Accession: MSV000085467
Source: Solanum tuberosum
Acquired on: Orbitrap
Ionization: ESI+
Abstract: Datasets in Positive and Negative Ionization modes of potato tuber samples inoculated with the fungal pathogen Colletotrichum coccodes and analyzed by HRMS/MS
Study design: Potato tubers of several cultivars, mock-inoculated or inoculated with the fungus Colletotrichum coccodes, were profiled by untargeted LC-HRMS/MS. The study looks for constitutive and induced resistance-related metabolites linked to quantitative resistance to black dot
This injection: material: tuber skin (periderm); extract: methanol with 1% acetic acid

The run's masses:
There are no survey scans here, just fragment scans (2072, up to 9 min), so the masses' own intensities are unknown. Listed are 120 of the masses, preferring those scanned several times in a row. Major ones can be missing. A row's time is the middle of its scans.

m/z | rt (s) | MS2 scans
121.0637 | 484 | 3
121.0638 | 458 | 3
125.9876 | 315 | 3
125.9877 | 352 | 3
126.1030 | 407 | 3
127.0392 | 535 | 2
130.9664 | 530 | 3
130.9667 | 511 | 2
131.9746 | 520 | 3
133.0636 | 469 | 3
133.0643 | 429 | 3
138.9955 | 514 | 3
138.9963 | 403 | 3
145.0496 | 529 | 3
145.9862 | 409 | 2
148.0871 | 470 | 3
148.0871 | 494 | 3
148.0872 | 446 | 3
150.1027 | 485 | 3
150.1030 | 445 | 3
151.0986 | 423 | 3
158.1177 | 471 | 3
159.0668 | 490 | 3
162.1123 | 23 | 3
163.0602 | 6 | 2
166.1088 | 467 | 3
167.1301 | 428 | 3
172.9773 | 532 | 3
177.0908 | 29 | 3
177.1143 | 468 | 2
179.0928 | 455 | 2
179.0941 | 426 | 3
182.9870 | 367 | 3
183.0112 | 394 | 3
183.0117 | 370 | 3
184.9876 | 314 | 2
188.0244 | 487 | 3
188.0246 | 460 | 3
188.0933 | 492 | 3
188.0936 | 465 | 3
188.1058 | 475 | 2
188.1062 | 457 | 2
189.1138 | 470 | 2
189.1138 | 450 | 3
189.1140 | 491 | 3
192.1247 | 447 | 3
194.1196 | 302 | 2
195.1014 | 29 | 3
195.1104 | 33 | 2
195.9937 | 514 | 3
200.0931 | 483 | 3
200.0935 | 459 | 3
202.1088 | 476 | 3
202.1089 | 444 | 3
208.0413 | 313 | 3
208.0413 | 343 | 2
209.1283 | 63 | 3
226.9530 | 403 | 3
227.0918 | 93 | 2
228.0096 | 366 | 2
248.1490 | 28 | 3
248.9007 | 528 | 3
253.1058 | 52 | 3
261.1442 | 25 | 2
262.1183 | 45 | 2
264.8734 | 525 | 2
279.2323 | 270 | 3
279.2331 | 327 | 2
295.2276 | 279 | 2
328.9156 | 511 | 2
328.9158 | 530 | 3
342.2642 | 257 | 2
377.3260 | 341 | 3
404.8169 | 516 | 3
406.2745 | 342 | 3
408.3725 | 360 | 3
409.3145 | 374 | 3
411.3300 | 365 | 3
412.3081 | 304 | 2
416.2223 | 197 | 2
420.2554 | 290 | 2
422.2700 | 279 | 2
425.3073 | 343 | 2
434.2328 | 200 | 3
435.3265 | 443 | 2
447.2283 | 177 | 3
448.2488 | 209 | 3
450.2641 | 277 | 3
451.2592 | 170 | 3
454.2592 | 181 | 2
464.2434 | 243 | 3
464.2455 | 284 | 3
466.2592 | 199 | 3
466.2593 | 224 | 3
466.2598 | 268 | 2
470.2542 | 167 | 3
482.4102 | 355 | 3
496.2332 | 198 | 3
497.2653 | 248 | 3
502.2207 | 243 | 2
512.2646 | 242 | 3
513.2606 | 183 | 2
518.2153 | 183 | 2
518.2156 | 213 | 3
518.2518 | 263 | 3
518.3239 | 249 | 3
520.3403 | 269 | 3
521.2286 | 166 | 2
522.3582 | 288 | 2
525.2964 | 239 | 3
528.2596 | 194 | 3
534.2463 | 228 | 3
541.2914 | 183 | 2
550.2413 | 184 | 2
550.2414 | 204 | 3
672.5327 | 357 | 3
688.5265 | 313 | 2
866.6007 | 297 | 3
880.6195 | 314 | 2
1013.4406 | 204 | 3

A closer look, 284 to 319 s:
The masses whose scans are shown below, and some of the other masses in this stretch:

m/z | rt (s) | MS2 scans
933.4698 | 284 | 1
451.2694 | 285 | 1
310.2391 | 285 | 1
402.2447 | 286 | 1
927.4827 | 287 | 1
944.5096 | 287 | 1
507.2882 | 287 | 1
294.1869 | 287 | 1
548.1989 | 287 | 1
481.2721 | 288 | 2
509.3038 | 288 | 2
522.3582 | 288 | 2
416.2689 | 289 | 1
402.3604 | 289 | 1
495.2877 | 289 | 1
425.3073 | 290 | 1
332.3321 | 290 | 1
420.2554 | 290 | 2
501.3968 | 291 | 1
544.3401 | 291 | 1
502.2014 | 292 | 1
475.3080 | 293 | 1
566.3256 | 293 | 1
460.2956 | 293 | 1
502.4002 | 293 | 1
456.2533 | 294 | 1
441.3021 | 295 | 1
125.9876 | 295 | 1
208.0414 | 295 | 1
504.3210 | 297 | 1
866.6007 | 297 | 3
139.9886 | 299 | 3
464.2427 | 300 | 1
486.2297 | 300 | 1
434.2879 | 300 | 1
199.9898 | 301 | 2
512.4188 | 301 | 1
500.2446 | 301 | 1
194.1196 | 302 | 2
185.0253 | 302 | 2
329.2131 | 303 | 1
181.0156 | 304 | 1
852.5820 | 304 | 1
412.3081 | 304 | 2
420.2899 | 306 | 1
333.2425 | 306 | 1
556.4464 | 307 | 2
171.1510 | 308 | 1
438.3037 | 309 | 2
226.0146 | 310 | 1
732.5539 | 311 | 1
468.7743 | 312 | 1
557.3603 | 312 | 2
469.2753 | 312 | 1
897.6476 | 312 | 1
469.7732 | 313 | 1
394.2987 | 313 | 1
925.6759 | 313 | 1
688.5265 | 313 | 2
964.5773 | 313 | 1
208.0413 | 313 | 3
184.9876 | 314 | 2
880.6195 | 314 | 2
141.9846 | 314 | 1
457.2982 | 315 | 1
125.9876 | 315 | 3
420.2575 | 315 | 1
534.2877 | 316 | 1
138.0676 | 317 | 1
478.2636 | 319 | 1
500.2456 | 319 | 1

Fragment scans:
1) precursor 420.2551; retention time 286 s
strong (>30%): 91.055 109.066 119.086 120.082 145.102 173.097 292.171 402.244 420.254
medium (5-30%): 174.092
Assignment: Ion formula C27H34NO3+; adduct and structure open.
Peak assignments:
- 91.055 = C7H7+
- 109.066 = C7H9O+
- 119.086 = C9H11+
- 120.082 = C8H10N+
- 145.102 = C11H13+
- 173.097 = C12H13O+
- 174.092 = C11H12NO+
- 292.171 = C20H22NO+
- 402.244 = C27H32NO2+ (loss of H2O)
- 420.254 = C27H34NO3+ (precursor)

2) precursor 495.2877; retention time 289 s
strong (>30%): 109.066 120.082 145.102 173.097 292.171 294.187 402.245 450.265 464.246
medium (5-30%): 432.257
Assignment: Best ion formula, uncertain: C29H39N2O5+.
Peak assignments:
- 109.066 = C7H9O+
- 120.082 = C8H10N+
- 145.102 = C11H13+
- 173.097 = C12H13O+
- 292.171 = C20H22NO+
- 294.187 = C20H24NO+
- 402.245 = C27H32NO2+ (loss of C2H7NO3)
- 432.257 = C28H34NO3+ (loss of CH5NO2)
- 450.265 = C28H36NO4+ (loss of CH3NO)
- 464.246 = C28H34NO5+ (loss of CH5N)
Candidates for C29H35NO5 [M+NH4]+, with the chance of each:
- Cytochalasin A, C=C1C(C)C2C(Cc3ccccc3)NC(=O)C23OC(=O)C=CC(=O)CCCC(C)CC=CC3C1O, p=24%
- C=C1C(=O)C2C=CCC(C)CCCC(O)C=CC(=O)OC23C(=O)NC(Cc2ccccc2)C3C1C, p=3%
- none of these, p=73%

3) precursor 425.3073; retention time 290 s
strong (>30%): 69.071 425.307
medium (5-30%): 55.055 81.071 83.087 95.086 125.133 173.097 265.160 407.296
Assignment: Ion formula C28H41O3+; adduct and structure open.
Peak assignments:
- 55.055 = C4H7+
- 69.071 = C5H9+
- 81.071 = C6H9+
- 83.087 = C6H11+
- 95.086 = C7H11+
- 125.133 = C9H17+
- 173.097 = C12H13O+
- 265.160 = C19H21O+
- 407.296 = C28H39O2+ (loss of H2O)
- 425.307 = C28H41O3+ (precursor)

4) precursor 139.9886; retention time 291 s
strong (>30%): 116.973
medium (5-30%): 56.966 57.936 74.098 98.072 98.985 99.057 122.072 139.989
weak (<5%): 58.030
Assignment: Reads as inorganic or metal-containing ion. A better scan would help confirm this.

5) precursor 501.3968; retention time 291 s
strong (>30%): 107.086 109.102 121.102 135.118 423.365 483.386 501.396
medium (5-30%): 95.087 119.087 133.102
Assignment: Ion formula C32H53O4+; adduct and structure open.
Peak assignments:
- 95.087 = C7H11+
- 107.086 = C8H11+
- 109.102 = C8H13+
- 119.087 = C9H11+
- 121.102 = C9H13+
- 133.102 = C10H13+
- 135.118 = C10H15+
- 423.365 = C30H47O+ (loss of C2H6O3)
- 483.386 = C32H51O3+ (loss of H2O)
- 501.396 = C32H53O4+ (precursor)

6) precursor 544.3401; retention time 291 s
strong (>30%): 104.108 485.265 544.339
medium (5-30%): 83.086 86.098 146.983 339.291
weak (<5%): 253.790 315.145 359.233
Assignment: [M+Na]+ of LPC 18:1, C26H52NO7P; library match, given at the level the spectrum supports. Double-bond position and branching are not determined.
Peak assignments:
- 83.086 = C6H11+
- 86.098 = C5H12N+
- 104.108 = C5H14NO+
- 146.983 = C2H5NaO4P+
- 339.291 = C21H39O3+
- 544.339 = C26H52NNaO7P+ (precursor)

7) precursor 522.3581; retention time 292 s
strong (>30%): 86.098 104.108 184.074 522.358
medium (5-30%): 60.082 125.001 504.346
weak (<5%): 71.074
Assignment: Comes out with scan 6, and together they fit one molecule, C26H52NO7P, as [M+Na]+ there and [M+H]+ here. LPC 18:1, C26H52NO7P, [M+H]+; lysophosphatidylcholine by its class-specific fragments.
Peak assignments:
- 60.082 = C3H10N+
- 86.098 = C5H12N+
- 104.108 = C5H14NO+
- 125.001 = C2H6O4P+
- 184.074 = C5H15NO4P+
- 504.346 = C26H51NO6P+ (loss of H2O)
- 522.358 = C26H53NO7P+ (precursor)

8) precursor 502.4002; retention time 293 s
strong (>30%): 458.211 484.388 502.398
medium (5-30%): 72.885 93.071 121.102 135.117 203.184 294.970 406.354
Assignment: Best ion formula, uncertain: C32H53O4+. What was isolated is the M+1 isotope of that ion.

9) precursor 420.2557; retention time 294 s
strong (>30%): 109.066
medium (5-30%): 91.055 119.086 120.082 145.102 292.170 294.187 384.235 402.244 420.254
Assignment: Ion formula C27H34NO3+; adduct and structure open.
Peak assignments:
- 91.055 = C7H7+
- 109.066 = C7H9O+
- 119.086 = C9H11+
- 120.082 = C8H10N+
- 145.102 = C11H13+
- 292.170 = C20H22NO+
- 294.187 = C20H24NO+
- 384.235 = C27H30NO+ (loss of 2 H2O)
- 402.244 = C27H32NO2+ (loss of H2O)
- 420.254 = C27H34NO3+ (precursor)

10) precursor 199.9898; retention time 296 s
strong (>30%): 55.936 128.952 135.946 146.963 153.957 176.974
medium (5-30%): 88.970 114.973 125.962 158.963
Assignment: Reads as inorganic or metal-containing ion.

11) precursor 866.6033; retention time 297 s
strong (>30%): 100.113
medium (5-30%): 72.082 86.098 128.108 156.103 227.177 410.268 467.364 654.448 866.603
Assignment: By mass alone: 156.103 C8H14NO2+, 128.108 C7H14NO+, 100.113 C6H14N+, 86.098 C5H12N+. Formula: undetermined. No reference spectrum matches.

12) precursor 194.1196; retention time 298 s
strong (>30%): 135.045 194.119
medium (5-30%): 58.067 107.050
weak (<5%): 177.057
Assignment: Tentatively (4-carboxyphenyl)methyl-trimethylazanium, C[N+](C)(C)Cc1ccc(C(=O)O)cc1 (C11H16NO2, [M]+).
Peak assignments:
- 107.050 = C7H7O+ (loss of C4H9NO)
- 135.045 = C8H7O2+ (loss of C3H9N)
- 194.119 = C11H16NO2+ (precursor)
Candidates for C11H16NO2 [M]+, with the chance of each:
- (4-carboxyphenyl)methyl-trimethylazanium, C[N+](C)(C)Cc1ccc(C(=O)O)cc1, p=58%
- (3-carboxyphenyl)methyl-trimethylazanium, C[N+](C)(C)Cc1cccc(C(=O)O)c1, p=6%
- none of these, p=36%

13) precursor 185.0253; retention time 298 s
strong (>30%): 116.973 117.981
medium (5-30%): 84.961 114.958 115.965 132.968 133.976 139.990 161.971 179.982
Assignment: Reads as inorganic or metal-containing ion.

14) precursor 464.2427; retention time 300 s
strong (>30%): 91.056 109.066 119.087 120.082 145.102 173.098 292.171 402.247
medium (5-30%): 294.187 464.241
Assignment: Ion formula C28H34NO5+; adduct and structure open. Likely class: Isoindoles and derivatives.
Peak assignments:
- 91.056 = C7H7+
- 109.066 = C7H9O+
- 119.087 = C9H11+
- 120.082 = C8H10N+
- 145.102 = C11H13+
- 173.098 = C12H13O+
- 292.171 = C20H22NO+
- 294.187 = C20H24NO+
- 402.247 = C27H32NO2+ (loss of CH2O3)
- 464.241 = C28H34NO5+ (precursor)
Candidates for C28H33NO5 [M+H]+, with the chance of each:
- Arundisin F, CC1=CCOC(=O)OC23C(=O)NC(Cc4ccccc4)C2C(C)C(C)=CC3C=CCC(C)C1=O, p=25%
- CC1=CCC(=O)OC23C(=O)NC(Cc4ccccc4)C2C(C)C2(C)OC2C3C=CCC(C)C1=O, p=5%
- none of these, p=70%

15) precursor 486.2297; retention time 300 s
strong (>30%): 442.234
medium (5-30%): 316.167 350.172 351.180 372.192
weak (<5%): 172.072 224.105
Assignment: Best ion formula, uncertain: C28H33NNaO5+. Another ion of the same compound would help confirm this.
Peak assignments:
- 316.167 = C20H23NNaO+
- 350.172 = C20H25NNaO3+
- 372.192 = C23H27NNaO2+
- 442.234 = C27H33NNaO3+ (loss of CO2)

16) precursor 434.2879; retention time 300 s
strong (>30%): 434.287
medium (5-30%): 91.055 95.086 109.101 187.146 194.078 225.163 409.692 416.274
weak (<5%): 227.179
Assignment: By mass alone: 109.101 C8H13+, 95.086 C7H11+, 91.055 C7H7+. Formula candidates: C20H40N3O7+, score 0.09. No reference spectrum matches.

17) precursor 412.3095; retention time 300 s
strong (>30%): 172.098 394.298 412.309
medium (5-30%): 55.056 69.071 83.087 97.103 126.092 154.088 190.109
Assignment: Mass differences fit H2O to 394.298. By mass alone: 154.088 C8H12NO2+, 126.092 C7H12NO+, 97.103 C7H13+, 83.087 C6H11+, 69.071 C5H9+, 55.056 C4H7+. Formula: undetermined. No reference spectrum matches.

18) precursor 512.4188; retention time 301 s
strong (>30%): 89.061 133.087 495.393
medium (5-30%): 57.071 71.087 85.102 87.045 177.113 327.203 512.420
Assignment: Tentatively Dodecylheptaglycol, CCCCCCCCCCCCOCCOCCOCCOCCOCCOCCOCCO or a related isomer (C26H54O8, [M+NH4]+). Likely class: Organooxygen compounds.
Peak assignments:
- 57.071 = C4H9+
- 71.087 = C5H11+
- 85.102 = C6H13+
- 87.045 = C4H7O2+
- 89.061 = C4H9O2+
- 133.087 = C6H13O3+
- 177.113 = C8H17O4+
- 327.203 = C14H31O8+
- 495.393 = C26H55O8+ (loss of NH3)
- 512.420 = C26H58NO8+ (precursor)

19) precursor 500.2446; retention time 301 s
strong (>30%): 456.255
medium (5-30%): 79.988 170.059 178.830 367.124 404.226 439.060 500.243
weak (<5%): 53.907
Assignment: Mass differences fit CO2 to 456.255. Formula candidates: C31H34NO5+, score 0.30. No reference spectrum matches.

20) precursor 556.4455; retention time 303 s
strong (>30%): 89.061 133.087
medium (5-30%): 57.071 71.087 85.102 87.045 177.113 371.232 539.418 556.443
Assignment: Likely Octaethylene glycol monododecyl ether, CCCCCCCCCCCCOCCOCCOCCOCCOCCOCCOCCOCCO or a close isomer (C28H58O9, [M+NH4]+).
Peak assignments:
- 57.071 = C4H9+
- 71.087 = C5H11+
- 85.102 = C6H13+
- 87.045 = C4H7O2+
- 89.061 = C4H9O2+
- 133.087 = C6H13O3+
- 177.113 = C8H17O4+
- 539.418 = C28H59O9+ (loss of NH3)
- 556.443 = C28H62NO9+ (precursor)

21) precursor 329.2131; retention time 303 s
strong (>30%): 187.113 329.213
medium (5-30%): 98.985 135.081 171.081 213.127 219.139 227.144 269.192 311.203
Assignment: Likely formula C21H28O3 ([M+H]+, ion C21H29O3+). Likely class: Prenol lipids.
Peak assignments:
- 135.081 = C9H11O+
- 171.081 = C12H11O+
- 187.113 = C13H15O+
- 213.127 = C15H17O+
- 219.139 = C14H19O2+
- 227.144 = C16H19O+
- 269.192 = C19H25O+ (loss of C2H4O2)
- 311.203 = C21H27O2+ (loss of H2O)
- 329.213 = C21H29O3+ (precursor)
Candidates for C21H28O3 [M+H]+, with the chance of each:
- methyl 7-oxodehydroabietate, COC(=O)C1(C)CCCC2(C)c3ccc(C(C)C)cc3C(=O)CC12, p=49%
- COC(=O)C1(C)CCCC2(C)c3cc(O)c(C(C)C)cc3C=CC12, p=14%
- C=C(C)c1cc(O)cc2c1CCC1C(C)(C(=O)OC)CCCC21C, p=6%
- none of these, p=31%

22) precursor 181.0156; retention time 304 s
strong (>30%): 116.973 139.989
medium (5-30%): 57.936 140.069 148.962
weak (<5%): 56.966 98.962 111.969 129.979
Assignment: Reads as inorganic or metal-containing ion.

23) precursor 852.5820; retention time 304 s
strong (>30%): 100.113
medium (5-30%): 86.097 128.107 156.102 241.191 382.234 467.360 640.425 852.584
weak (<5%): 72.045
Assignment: By mass alone: 100.113 C6H14N+, 86.097 C5H12N+. Formula: undetermined. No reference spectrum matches.

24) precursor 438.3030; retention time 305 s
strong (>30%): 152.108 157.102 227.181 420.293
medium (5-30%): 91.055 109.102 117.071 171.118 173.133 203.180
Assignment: Mass differences fit H2O to 420.293. Formula candidates: C28H40NO3+, score 0.63. The first would be C28H39NO3 as [M+H]+. Assuming C28H40NO3+: fragment formulas: 420.293 C28H38NO2+, 227.181 C17H23+, 203.180 C15H23+, 173.133 C13H17+, 171.118 C13H15+, 157.102 C12H13+, 152.108 C9H14NO+, 117.071 C9H9+, 109.102 C8H13+, 91.055 C7H7+. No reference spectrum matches.

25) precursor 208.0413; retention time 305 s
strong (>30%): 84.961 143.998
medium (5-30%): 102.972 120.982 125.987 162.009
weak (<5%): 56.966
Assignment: Reads as inorganic or metal-containing ion.

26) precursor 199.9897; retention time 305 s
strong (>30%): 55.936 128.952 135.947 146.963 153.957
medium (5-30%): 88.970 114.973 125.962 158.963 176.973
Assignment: Reads as inorganic or metal-containing ion.

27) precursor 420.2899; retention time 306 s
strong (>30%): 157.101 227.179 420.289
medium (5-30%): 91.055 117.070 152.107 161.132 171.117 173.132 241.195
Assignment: Formula candidates: C28H38NO2+, score 0.74. Assuming C28H38NO2+: fragments: 241.195 C18H25+, 227.179 C17H23+, 173.132 C13H17+, 171.117 C13H15+, 161.132 C12H17+, 157.101 C12H13+, 152.107 C9H14NO+, 117.070 C9H9+, 91.055 C7H7+. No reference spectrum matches.

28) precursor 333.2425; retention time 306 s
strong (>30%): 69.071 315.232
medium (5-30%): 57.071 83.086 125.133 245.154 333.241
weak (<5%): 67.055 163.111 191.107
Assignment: Precursor ion composition C21H33O3+; no structure assigned.
Peak assignments:
- 57.071 = C4H9+
- 69.071 = C5H9+
- 83.086 = C6H11+
- 125.133 = C9H17+
- 163.111 = C11H15O+
- 245.154 = C16H21O2+ (loss of C5H12O)
- 315.232 = C21H31O2+ (loss of H2O)
- 333.241 = C21H33O3+ (precursor)

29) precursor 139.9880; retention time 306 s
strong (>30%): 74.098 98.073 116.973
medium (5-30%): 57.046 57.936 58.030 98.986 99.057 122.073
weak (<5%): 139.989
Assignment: Reads as inorganic or metal-containing ion. A better scan would help confirm this.

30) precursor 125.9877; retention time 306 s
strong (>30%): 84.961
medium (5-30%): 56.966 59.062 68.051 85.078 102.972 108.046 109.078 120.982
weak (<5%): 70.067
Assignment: Reads as iron adduct ion (FeC3H6N2+).

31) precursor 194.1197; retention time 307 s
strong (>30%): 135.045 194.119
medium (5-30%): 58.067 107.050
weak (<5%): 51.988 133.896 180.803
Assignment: Tentatively (4-carboxyphenyl)methyl-trimethylazanium, C[N+](C)(C)Cc1ccc(C(=O)O)cc1 (C11H16NO2, [M]+).
Peak assignments:
- 107.050 = C7H7O+ (loss of C4H9NO)
- 135.045 = C8H7O2+ (loss of C3H9N)
- 194.119 = C11H16NO2+ (precursor)
Candidates for C11H16NO2 [M]+, with the chance of each:
- (4-carboxyphenyl)methyl-trimethylazanium, C[N+](C)(C)Cc1ccc(C(=O)O)cc1, p=58%
- (3-carboxyphenyl)methyl-trimethylazanium, C[N+](C)(C)Cc1cccc(C(=O)O)c1, p=6%
- none of these, p=36%

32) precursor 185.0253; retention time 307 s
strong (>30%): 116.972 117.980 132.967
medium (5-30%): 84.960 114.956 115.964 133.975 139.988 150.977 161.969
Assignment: Reads as inorganic or metal-containing ion.

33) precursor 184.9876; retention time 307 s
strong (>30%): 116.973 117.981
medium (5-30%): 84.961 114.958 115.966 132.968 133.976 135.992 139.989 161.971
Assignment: Reads as inorganic or metal-containing ion.

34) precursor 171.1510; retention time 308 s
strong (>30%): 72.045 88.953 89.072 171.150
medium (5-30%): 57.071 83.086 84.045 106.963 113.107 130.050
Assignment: Likely formula C9H18N2O ([M+H]+, ion C9H19N2O+).
Peak assignments:
- 57.071 = C4H9+
- 72.045 = C3H6NO+ (loss of C6H13N)
- 83.086 = C6H11+ (loss of C3H8N2O)
- 84.045 = C4H6NO+ (loss of C5H13N)
- 89.072 = C3H9N2O+ (loss of C6H10)
- 113.107 = C6H13N2+ (loss of C3H6O)
- 171.150 = C9H19N2O+ (precursor)
Candidates for C9H18N2O [M+H]+, with the chance of each:
- 3-Cyclohexyl-1,1-dimethylurea, CN(C)C(=O)NC1CCCCC1, p=27%
- none of these, p=73%

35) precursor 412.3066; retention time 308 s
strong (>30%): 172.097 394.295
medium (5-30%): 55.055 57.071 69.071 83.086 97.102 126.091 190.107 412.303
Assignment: Formula only (level 4): C23H41NO5, [M+H]+.
Peak assignments:
- 55.055 = C4H7+
- 57.071 = C4H9+
- 69.071 = C5H9+
- 83.086 = C6H11+
- 97.102 = C7H13+
- 126.091 = C7H12NO+
- 172.097 = C8H14NO3+
- 190.107 = C8H16NO4+
- 394.295 = C23H40NO4+ (loss of H2O)
- 412.303 = C23H42NO5+ (precursor)

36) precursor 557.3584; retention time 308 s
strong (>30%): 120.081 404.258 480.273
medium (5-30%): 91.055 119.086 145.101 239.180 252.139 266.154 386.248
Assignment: Likely formula C32H45NO6 ([M+NH4]+, ion C32H49N2O6+).
Peak assignments:
- 91.055 = C7H7+
- 119.086 = C9H11+
- 120.081 = C8H10N+
- 145.101 = C11H13+
- 239.180 = C18H23+
- 252.139 = C17H18NO+
- 266.154 = C18H20NO+
- 386.248 = C24H34O4+•
- 404.258 = C24H36O5+•
- 480.273 = C29H38NO5+

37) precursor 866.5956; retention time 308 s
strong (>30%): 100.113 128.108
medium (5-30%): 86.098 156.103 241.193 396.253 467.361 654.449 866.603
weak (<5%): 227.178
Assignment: By mass alone: 156.103 C8H14NO2+, 128.108 C7H14NO+, 100.113 C6H14N+, 86.098 C5H12N+. Formula: undetermined. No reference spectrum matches.

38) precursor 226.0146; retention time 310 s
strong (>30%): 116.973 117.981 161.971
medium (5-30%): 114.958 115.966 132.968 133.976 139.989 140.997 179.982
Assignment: Reads as inorganic or metal-containing ion.

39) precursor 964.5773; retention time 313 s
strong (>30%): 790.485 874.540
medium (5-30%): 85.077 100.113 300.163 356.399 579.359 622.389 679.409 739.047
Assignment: By mass alone: 100.113 C6H14N+, 85.077 C4H9N2+. Formula: undetermined. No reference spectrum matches.

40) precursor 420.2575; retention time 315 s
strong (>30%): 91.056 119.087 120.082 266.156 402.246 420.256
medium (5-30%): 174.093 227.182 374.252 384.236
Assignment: Mass differences fit H2O to 402.246, 2 H2O to 384.236, CH2O2 to 374.252. By mass alone: 120.082 C8H10N+, 119.087 C9H11+, 91.056 C7H7+. Formula: undetermined. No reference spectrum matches.

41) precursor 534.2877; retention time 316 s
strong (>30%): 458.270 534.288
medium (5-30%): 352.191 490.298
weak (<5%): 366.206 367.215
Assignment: Mass differences fit CO2 to 490.298. Formula candidates: C32H40NO6+, score 0.10. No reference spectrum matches.

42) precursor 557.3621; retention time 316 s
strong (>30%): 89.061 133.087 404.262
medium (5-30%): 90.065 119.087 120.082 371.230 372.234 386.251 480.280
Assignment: Likely formula C32H45NO6 ([M+NH4]+, ion C32H49N2O6+). A better scan would help confirm this.
Peak assignments:
- 119.087 = C9H11+
- 120.082 = C8H10N+
- 371.230 = C19H33NO6+•

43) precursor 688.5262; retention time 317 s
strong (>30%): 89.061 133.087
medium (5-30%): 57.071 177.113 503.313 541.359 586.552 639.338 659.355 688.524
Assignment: Tentatively CCCCCCCCCCCCOCCOCCOCCOCCOCCOCCOCCOCCOCCOCCOCCO or a related isomer (C34H70O12, [M+NH4]+). Likely class: Organooxygen compounds. A better scan would help confirm this.
Peak assignments:
- 57.071 = C4H9+
- 89.061 = C4H9O2+
- 133.087 = C6H13O3+
- 177.113 = C8H17O4+
- 688.524 = C34H74NO12+ (precursor)

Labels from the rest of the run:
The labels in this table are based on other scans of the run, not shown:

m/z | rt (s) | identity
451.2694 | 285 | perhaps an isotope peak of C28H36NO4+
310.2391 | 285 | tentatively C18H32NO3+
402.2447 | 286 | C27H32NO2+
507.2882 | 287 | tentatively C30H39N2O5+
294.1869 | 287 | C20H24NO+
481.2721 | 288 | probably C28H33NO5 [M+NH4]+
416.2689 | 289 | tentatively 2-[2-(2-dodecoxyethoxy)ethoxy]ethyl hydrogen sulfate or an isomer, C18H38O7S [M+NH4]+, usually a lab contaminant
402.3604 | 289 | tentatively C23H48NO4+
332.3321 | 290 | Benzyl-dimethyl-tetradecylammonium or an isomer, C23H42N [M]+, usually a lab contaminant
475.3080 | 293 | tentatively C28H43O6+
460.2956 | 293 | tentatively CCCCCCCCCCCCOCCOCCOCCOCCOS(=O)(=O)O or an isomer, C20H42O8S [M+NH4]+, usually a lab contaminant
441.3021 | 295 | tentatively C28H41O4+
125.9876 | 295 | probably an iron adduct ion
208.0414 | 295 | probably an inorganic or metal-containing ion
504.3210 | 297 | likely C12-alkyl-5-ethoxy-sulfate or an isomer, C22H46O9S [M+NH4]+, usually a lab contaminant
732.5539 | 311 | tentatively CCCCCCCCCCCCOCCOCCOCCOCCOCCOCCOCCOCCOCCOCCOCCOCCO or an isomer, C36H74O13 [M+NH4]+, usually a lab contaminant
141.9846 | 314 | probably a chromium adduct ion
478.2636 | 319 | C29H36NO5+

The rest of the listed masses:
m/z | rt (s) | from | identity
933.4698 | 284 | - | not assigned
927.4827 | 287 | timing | probably [2M+H]+ of the molecule that gives 481.2721 (C28H33NO5)
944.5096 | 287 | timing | probably [2M+NH4]+ of the molecule that gives 481.2721 (C28H33NO5)
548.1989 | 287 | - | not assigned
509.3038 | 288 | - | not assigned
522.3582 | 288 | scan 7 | LPC 18:1, C26H52NO7P [M+H]+
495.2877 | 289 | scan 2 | tentatively C29H39N2O5+
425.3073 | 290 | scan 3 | C28H41O3+
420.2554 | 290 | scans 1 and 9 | C27H34NO3+
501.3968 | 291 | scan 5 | C32H53O4+
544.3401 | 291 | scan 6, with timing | probably [M+Na]+ of the molecule that gives 522.3582 (LPC 18:1)
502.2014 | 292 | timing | probably [M+K]+ of the molecule that gives 481.2721 (C28H33NO5)
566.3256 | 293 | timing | probably [M+2Na-H]+ of the molecule that gives 522.3582 (LPC 18:1)
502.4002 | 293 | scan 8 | perhaps an isotope peak of C32H53O4+
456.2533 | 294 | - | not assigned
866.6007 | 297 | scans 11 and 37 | not assigned
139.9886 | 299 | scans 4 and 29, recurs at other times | probably an inorganic or metal-containing ion (perhaps background, or a peak's tail)
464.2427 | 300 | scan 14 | C28H34NO5+
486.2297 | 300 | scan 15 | tentatively C28H33NNaO5+
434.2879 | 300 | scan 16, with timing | probably [M+Na]+ of the molecule that gives 412.3081 (C23H41NO5)
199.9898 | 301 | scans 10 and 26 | probably an inorganic or metal-containing ion
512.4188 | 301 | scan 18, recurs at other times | tentatively Dodecylheptaglycol or an isomer, C26H54O8 [M+NH4]+, usually a lab contaminant (perhaps background, or a peak's tail)
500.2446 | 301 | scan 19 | not assigned
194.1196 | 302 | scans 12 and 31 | tentatively (4-carboxyphenyl)methyl-trimethylazanium, C11H16NO2 [M]+, usually a lab contaminant
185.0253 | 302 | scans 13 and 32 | probably an inorganic or metal-containing ion
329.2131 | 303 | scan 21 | probably C21H28O3 [M+H]+
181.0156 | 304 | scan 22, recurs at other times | probably an inorganic or metal-containing ion (perhaps background, or a peak's tail)
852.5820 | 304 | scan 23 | not assigned
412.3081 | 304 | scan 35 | probably C23H41NO5 [M+H]+
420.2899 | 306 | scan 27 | not assigned
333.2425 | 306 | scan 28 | C21H33O3+
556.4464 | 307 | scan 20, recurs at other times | likely Octaethylene glycol monododecyl ether or an isomer, C28H58O9 [M+NH4]+, usually a lab contaminant (perhaps background, or a peak's tail)
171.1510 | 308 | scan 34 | probably C9H18N2O [M+H]+
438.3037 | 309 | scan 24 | not assigned
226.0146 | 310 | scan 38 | probably an inorganic or metal-containing ion
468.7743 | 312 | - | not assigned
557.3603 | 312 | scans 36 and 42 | probably C32H45NO6 [M+NH4]+
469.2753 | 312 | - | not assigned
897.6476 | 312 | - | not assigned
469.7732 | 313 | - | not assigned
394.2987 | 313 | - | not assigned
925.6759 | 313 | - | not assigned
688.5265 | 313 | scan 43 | tentatively CCCCCCCCCCCCOCCOCCOCCOCCOCCOCCOCCOCCOCCOCCOCCO or an isomer, C34H70O12 [M+NH4]+, usually a lab contaminant
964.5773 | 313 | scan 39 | not assigned
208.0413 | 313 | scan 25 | probably an inorganic or metal-containing ion
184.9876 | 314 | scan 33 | probably an inorganic or metal-containing ion
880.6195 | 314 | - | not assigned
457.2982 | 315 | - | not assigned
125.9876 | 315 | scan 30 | probably an iron adduct ion
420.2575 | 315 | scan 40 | not assigned
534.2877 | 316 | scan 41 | not assigned
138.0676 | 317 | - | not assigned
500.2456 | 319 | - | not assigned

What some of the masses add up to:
- At 288 s, 4 masses probably come from one molecule, C28H33NO5: 481.2721 [M+NH4]+, 502.2014 [M+K]+, 927.4827 [2M+H]+ and 944.5096 [2M+NH4]+.
- At 288 s, 3 masses probably come from one molecule, LPC 18:1 (C26H52NO7P): 522.3582 [M+H]+, 544.3401 [M+Na]+ and 566.3256 [M+2Na-H]+.
- At 304 s, 2 masses probably come from one molecule, C23H41NO5: 412.3081 [M+H]+ and 434.2879 [M+Na]+.